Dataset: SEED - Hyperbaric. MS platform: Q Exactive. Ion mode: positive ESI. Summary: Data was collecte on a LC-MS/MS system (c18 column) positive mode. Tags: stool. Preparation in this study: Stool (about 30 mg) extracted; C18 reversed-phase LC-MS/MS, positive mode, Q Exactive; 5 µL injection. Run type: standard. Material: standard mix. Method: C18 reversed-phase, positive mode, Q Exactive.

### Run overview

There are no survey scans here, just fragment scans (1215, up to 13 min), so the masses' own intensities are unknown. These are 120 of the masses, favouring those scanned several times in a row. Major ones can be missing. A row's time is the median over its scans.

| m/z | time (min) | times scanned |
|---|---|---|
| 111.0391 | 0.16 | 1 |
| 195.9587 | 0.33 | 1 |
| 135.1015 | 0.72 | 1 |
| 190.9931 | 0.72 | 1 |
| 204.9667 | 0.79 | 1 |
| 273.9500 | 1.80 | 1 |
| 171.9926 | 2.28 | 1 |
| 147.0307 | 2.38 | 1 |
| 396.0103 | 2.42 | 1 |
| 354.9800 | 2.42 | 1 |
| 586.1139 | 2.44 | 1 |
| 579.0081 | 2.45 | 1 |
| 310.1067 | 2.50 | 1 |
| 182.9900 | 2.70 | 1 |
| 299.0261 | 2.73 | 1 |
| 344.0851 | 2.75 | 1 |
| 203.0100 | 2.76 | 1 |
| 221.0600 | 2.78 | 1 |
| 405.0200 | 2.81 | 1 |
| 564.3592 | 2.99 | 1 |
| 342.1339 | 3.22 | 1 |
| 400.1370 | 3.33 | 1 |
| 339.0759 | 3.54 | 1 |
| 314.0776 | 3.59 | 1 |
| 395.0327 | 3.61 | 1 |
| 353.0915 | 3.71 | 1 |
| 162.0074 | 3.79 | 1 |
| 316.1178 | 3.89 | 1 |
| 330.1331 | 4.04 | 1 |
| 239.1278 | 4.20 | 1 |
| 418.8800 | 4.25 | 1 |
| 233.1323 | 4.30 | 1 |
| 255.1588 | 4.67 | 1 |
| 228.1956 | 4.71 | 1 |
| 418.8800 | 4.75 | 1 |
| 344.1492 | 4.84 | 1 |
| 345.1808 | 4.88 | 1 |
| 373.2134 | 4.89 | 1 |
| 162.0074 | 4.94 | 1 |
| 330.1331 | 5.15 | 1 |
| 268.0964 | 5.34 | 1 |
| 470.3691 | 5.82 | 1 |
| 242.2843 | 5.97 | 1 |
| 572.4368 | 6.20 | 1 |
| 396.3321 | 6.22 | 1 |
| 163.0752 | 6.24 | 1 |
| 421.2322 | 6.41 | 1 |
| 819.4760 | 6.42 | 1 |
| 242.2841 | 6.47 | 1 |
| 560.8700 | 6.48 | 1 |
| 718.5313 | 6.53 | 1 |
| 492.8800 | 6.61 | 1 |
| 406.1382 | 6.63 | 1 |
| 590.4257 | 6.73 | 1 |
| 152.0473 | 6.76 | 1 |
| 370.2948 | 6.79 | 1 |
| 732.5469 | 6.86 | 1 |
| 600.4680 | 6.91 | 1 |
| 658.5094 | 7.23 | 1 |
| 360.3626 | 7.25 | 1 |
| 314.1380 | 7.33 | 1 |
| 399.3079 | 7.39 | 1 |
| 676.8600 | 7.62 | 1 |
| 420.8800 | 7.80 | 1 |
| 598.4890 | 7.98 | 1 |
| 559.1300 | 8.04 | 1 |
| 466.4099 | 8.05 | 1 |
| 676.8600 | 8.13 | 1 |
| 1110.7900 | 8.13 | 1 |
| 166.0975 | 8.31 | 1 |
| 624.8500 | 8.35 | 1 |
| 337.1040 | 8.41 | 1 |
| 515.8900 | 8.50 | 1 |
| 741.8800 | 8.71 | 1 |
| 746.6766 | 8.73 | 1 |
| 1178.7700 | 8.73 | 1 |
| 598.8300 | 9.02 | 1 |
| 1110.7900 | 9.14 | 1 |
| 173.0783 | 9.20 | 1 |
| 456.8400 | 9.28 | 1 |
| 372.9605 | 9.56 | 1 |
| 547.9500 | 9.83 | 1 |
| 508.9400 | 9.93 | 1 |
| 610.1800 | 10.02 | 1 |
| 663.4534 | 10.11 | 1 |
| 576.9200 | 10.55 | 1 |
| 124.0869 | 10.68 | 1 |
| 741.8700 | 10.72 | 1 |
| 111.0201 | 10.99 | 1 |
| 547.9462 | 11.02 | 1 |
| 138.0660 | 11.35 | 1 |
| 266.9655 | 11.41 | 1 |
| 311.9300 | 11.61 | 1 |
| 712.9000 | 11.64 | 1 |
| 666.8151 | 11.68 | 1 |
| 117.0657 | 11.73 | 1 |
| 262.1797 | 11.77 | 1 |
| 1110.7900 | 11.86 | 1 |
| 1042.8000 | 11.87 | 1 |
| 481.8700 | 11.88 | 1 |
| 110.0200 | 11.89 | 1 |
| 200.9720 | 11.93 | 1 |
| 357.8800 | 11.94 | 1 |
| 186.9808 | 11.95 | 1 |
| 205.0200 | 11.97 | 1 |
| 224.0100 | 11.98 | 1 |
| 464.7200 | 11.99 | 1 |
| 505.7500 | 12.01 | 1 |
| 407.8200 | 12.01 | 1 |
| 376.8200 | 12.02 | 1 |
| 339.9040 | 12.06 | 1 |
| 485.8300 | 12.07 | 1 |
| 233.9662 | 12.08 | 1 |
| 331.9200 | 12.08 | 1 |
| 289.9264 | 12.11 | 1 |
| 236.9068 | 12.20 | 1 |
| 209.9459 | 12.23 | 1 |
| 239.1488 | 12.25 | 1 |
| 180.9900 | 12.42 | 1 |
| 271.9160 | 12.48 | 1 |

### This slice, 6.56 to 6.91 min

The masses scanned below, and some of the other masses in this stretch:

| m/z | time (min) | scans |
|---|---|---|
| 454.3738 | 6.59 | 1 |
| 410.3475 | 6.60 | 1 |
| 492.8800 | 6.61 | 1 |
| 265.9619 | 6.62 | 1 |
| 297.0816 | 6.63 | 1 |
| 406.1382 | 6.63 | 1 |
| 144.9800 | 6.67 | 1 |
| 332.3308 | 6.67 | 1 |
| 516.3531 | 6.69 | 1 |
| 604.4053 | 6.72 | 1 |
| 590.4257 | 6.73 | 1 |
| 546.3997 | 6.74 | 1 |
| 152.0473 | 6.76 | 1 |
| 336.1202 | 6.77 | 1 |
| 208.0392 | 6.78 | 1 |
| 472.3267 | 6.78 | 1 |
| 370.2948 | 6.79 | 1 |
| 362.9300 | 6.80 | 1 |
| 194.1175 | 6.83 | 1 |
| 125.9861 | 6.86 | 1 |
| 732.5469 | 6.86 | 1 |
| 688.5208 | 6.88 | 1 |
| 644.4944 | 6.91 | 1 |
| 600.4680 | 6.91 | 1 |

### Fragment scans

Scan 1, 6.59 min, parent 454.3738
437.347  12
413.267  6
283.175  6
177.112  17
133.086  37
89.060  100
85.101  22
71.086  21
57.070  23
Tentatively CCCCCCCCCCCOCCOCCOCCOCCOCCOCCO or a related isomer (C23H48O7, [M+NH4]+). Class: Organooxygen compounds.
Assigned peaks:
- 437.347 C23H49O7+ (loss of NH3)
- 283.175 C12H27O7+
- 177.112 C8H17O4+
- 133.086 C6H13O3+
- 89.060 C4H9O2+
- 85.101 C6H13+
- 71.086 C5H11+
- 57.070 C4H9+

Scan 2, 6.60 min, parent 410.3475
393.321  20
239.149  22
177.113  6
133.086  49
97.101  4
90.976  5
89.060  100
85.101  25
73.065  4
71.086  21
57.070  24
Tentatively 2-[2-[2-[2-(2-undecoxyethoxy)ethoxy]ethoxy]ethoxy]ethanol, CCCCCCCCCCCOCCOCCOCCOCCOCCO or a related isomer (C21H44O6, [M+NH4]+). Class: Organooxygen compounds.
Assigned peaks:
- 393.321 C21H45O6+ (loss of NH3)
- 239.149 C10H23O6+
- 97.101 C7H13+
- 85.101 C6H13+
- 73.065 C4H9O+
- 71.086 C5H11+
- 57.070 C4H9+

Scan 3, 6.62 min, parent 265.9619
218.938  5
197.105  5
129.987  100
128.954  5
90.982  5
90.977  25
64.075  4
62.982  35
Reads as inorganic or metal-containing ion.

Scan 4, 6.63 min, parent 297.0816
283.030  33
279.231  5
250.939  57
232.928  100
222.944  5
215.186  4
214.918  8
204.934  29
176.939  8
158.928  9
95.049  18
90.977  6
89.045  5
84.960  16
Probably not a sample metabolite as such: iron adduct ion, FeC10H25O4S+.

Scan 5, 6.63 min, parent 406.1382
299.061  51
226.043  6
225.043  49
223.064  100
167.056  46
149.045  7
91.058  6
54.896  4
Reads as siloxane background ion.

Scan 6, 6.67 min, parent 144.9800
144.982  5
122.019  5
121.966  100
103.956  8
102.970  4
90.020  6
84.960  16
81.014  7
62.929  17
Reads as inorganic or metal-containing ion.

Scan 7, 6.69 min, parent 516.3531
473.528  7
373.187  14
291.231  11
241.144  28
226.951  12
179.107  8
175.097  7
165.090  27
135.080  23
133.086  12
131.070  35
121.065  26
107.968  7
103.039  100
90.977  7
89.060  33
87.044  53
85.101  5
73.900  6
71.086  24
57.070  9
Tentatively CCCCCCCCCc1ccc(OCCOCCOCCOCCOCCOCC(=O)O)cc1 or a related isomer (C27H46O8, [M+NH4]+).
Assigned peaks:
- 373.187 C18H29O8+
- 291.231 C19H31O2+
- 241.144 C13H21O4+
- 179.107 C11H15O2+
- 175.097 C8H15O4+
- 165.090 C10H13O2+
- 135.080 C9H11O+
- 131.070 C6H11O3+
- 121.065 C8H9O+
- 103.039 C4H7O3+
- 87.044 C4H7O2+
- 85.101 C6H13+
- 71.086 C5H11+
- 57.070 C4H9+
Chance of each structure for C27H46O8 [M+NH4]+:
- 0.34 CCCCCCCCCc1ccc(OCCOCCOCCOCCOCCOCC(=O)O)cc1
- 0.03 CCCCCCC(C)(C)c1ccc(OCCOCCOCCOCCOCCOCC(=O)O)cc1 (in silico)
- 0.63 none of these

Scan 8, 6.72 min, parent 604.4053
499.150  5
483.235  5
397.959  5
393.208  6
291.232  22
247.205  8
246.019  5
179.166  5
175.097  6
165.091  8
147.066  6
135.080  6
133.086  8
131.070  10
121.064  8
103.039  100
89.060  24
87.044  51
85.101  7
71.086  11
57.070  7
Tentatively CCCCCCCCCc1ccc(OCCOCCOCCOCCOCCOCCOCCOCC(=O)O)cc1 or a related isomer (C31H54O10, [M+NH4]+). Class: Phenol ethers.
Assigned peaks:
- 291.232 C19H31O2+
- 247.205 C17H27O+
- 175.097 C8H15O4+
- 165.091 C10H13O2+
- 147.066 C6H11O4+
- 135.080 C9H11O+
- 133.086 C6H13O3+
- 131.070 C6H11O3+
- 121.064 C8H9O+
- 103.039 C4H7O3+
- 89.060 C4H9O2+
- 87.044 C4H7O2+
- 85.101 C6H13+
- 71.086 C5H11+
- 57.070 C4H9+
Chance of each structure for C31H54O10 [M+NH4]+:
- 0.39 CCCCCCCCCc1ccc(OCCOCCOCCOCCOCCOCCOCCOCC(=O)O)cc1
- 0.05 CCC(C)CCC(CC)c1ccc(OCCOCCOCCOCCOCCOCCOCCOCC(=O)O)cc1
- 0.03 CCCCCCC(C)(C)c1ccc(OCCOCCOCCOCCOCCOCCOCCOCC(=O)O)cc1 (in silico)
- 0.53 none of these

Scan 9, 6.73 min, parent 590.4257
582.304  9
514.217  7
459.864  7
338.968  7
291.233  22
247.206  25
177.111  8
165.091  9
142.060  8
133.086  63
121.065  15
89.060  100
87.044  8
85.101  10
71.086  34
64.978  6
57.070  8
Tentatively CCCCCCCCCc1ccc(OCCOCCOCCOCCOCCOCCOCCOCCO)cc1 or a related isomer (C31H56O9, [M+NH4]+). Class: Phenol ethers.
Assigned peaks:
- 291.233 C19H31O2+
- 247.206 C17H27O+
- 165.091 C10H13O2+
- 121.065 C8H9O+
- 87.044 C4H7O2+
- 85.101 C6H13+
- 71.086 C5H11+
- 57.070 C4H9+
Chance of each structure for C31H56O9 [M+NH4]+:
- 0.42 CCCCCCCCCc1ccc(OCCOCCOCCOCCOCCOCCOCCOCCO)cc1
- 0.07 CCCCCCC(C)(C)c1ccc(OCCOCCOCCOCCOCCOCCOCCOCCO)cc1
- 0.03 CCC(C)CCC(CC)c1ccc(OCCOCCOCCOCCOCCOCCOCCOCCO)cc1
- 0.48 none of these

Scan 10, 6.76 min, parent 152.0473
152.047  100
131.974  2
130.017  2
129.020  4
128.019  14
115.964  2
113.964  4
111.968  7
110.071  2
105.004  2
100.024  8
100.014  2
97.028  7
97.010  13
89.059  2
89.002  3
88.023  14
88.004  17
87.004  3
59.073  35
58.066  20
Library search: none. No confident formula.

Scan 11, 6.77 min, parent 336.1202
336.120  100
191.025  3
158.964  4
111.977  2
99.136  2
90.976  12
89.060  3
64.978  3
Ion formula C18H19NNaO4+; adduct and structure open. Another ion of the same compound would help confirm this.

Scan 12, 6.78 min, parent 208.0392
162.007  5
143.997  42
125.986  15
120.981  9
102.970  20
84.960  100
Probably not a sample metabolite as such: calcium adduct ion, CaC7H10N3O2+.

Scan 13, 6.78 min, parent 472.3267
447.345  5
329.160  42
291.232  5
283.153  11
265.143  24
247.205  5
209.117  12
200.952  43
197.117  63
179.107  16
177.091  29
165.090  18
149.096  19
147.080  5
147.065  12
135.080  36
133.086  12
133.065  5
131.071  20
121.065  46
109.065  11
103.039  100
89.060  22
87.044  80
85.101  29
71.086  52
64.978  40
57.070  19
Tentatively CCCCCCCCCc1ccc(OCCOCCOCCOCCOCC(=O)O)cc1 or a related isomer (C25H42O7, [M+NH4]+).
Assigned peaks:
- 329.160 C16H25O7+
- 291.232 C19H31O2+
- 283.153 C15H23O5+
- 247.205 C17H27O+
- 209.117 C12H17O3+
- 197.117 C11H17O3+
- 179.107 C11H15O2+
- 177.091 C11H13O2+
- 165.090 C10H13O2+
- 149.096 C10H13O+
- 147.080 C10H11O+
- 147.065 C6H11O4+
- 135.080 C9H11O+
- 133.065 C9H9O+
- 131.071 C6H11O3+
- 121.065 C8H9O+
- 109.065 C7H9O+
- 103.039 C4H7O3+
- 87.044 C4H7O2+
- 85.101 C6H13+
- 71.086 C5H11+
- 57.070 C4H9+
Chance of each structure for C25H42O7 [M+NH4]+:
- 0.21 CCCCCCCCCc1ccc(OCCOCCOCCOCCOCC(=O)O)cc1
- 0.09 CCC(C)CCC(CC)c1ccc(OCCOCCOCCOCCOCC(=O)O)cc1
- 0.05 CCCCCCC(C)(C)c1ccc(OCCOCCOCCOCCOCC(=O)O)cc1 (in silico)
- 0.65 none of these

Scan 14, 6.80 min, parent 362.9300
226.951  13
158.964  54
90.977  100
Reads as salt cluster ion.

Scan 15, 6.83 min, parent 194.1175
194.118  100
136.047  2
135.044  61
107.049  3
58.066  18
Tentatively (4-carboxyphenyl)methyl-trimethylazanium, C[N+](C)(C)Cc1ccc(C(=O)O)cc1 (C11H16NO2, [M]+).
Assigned peaks:
- 194.118 C11H16NO2+ (precursor)
- 135.044 C8H7O2+ (loss of C3H9N)
- 107.049 C7H7O+ (loss of C4H9NO)
- 58.066 C3H8N+
Chance of each structure for C11H16NO2 [M]+:
- 0.58 (4-carboxyphenyl)methyl-trimethylazanium, C[N+](C)(C)Cc1ccc(C(=O)O)cc1
- 0.06 (3-carboxyphenyl)methyl-trimethylazanium, C[N+](C)(C)Cc1cccc(C(=O)O)c1
- 0.36 none of these

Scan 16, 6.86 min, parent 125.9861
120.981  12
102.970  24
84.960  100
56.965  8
Probably not a sample metabolite as such: calcium adduct ion, CaC3H4NO2+.

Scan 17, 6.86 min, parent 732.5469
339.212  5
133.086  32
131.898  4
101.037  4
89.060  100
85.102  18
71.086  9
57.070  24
Tentatively CCCCCCCCCCCCOCCOCCOCCOCCOCCOCCOCCOCCOCCOCCOCCOCCO or a related isomer (C36H74O13, [M+NH4]+). Class: Organooxygen compounds.
Assigned peaks:
- 339.212 C26H27+
- 133.086 C6H13O3+
- 89.060 C4H9O2+
- 85.102 C6H13+
- 71.086 C5H11+
- 57.070 C4H9+

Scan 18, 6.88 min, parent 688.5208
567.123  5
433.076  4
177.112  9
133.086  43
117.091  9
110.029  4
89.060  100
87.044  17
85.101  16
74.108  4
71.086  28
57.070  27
Tentatively CCCCCCCCCCCCOCCOCCOCCOCCOCCOCCOCCOCCOCCOCCOCCO or a related isomer (C34H70O12, [M+NH4]+). Class: Organooxygen compounds.
Assigned peaks:
- 177.112 C8H17O4+
- 133.086 C6H13O3+
- 117.091 C6H13O2+
- 89.060 C4H9O2+
- 87.044 C4H7O2+
- 85.101 C6H13+
- 71.086 C5H11+
- 57.070 C4H9+

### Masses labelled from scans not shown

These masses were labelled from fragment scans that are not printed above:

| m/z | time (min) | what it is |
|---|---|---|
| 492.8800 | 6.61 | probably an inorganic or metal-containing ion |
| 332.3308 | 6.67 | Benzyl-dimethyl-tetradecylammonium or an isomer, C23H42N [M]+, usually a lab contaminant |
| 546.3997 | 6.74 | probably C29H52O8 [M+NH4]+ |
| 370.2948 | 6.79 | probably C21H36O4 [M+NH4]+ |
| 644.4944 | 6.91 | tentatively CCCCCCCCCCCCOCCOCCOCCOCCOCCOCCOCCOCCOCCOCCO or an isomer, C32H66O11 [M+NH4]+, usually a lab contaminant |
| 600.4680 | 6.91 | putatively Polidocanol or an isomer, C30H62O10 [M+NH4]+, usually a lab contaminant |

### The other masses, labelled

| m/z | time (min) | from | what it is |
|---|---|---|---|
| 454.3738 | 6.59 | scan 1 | tentatively CCCCCCCCCCCOCCOCCOCCOCCOCCOCCO or an isomer, C23H48O7 [M+NH4]+, usually a lab contaminant |
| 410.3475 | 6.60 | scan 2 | tentatively 2-[2-[2-[2-(2-undecoxyethoxy)ethoxy]ethoxy]ethoxy]ethanol or an isomer, C21H44O6 [M+NH4]+, usually a lab contaminant |
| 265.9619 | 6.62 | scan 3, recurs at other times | probably an inorganic or metal-containing ion (perhaps background, or a peak's tail) |
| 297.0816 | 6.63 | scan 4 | probably an iron adduct ion |
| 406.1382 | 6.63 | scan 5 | probably a siloxane background ion |
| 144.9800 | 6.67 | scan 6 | probably an inorganic or metal-containing ion |
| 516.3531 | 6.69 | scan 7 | tentatively CCCCCCCCCc1ccc(OCCOCCOCCOCCOCCOCC(=O)O)cc1 or an isomer, C27H46O8 [M+NH4]+, usually a lab contaminant |
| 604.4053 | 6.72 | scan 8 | tentatively CCCCCCCCCc1ccc(OCCOCCOCCOCCOCCOCCOCCOCC(=O)O)cc1 or an isomer, C31H54O10 [M+NH4]+, usually a lab contaminant |
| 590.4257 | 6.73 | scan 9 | tentatively CCCCCCCCCc1ccc(OCCOCCOCCOCCOCCOCCOCCOCCO)cc1 or an isomer, C31H56O9 [M+NH4]+, usually a lab contaminant |
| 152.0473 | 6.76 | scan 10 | not assigned |
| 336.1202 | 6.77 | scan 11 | probably C18H19NNaO4+ |
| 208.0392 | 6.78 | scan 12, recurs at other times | probably a calcium adduct ion (perhaps background, or a peak's tail) |
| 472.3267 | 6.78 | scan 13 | tentatively CCCCCCCCCc1ccc(OCCOCCOCCOCCOCC(=O)O)cc1 or an isomer, C25H42O7 [M+NH4]+, usually a lab contaminant |
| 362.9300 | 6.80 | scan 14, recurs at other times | probably a salt cluster ion (perhaps background, or a peak's tail) |
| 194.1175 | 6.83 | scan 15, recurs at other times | tentatively (4-carboxyphenyl)methyl-trimethylazanium, C11H16NO2 [M]+, usually a lab contaminant (perhaps background, or a peak's tail) |
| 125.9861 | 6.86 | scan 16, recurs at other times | probably a calcium adduct ion (perhaps background, or a peak's tail) |
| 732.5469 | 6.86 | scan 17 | tentatively CCCCCCCCCCCCOCCOCCOCCOCCOCCOCCOCCOCCOCCOCCOCCOCCO or an isomer, C36H74O13 [M+NH4]+, usually a lab contaminant |
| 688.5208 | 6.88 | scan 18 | tentatively CCCCCCCCCCCCOCCOCCOCCOCCOCCOCCOCCOCCOCCOCCOCCO or an isomer, C34H70O12 [M+NH4]+, usually a lab contaminant |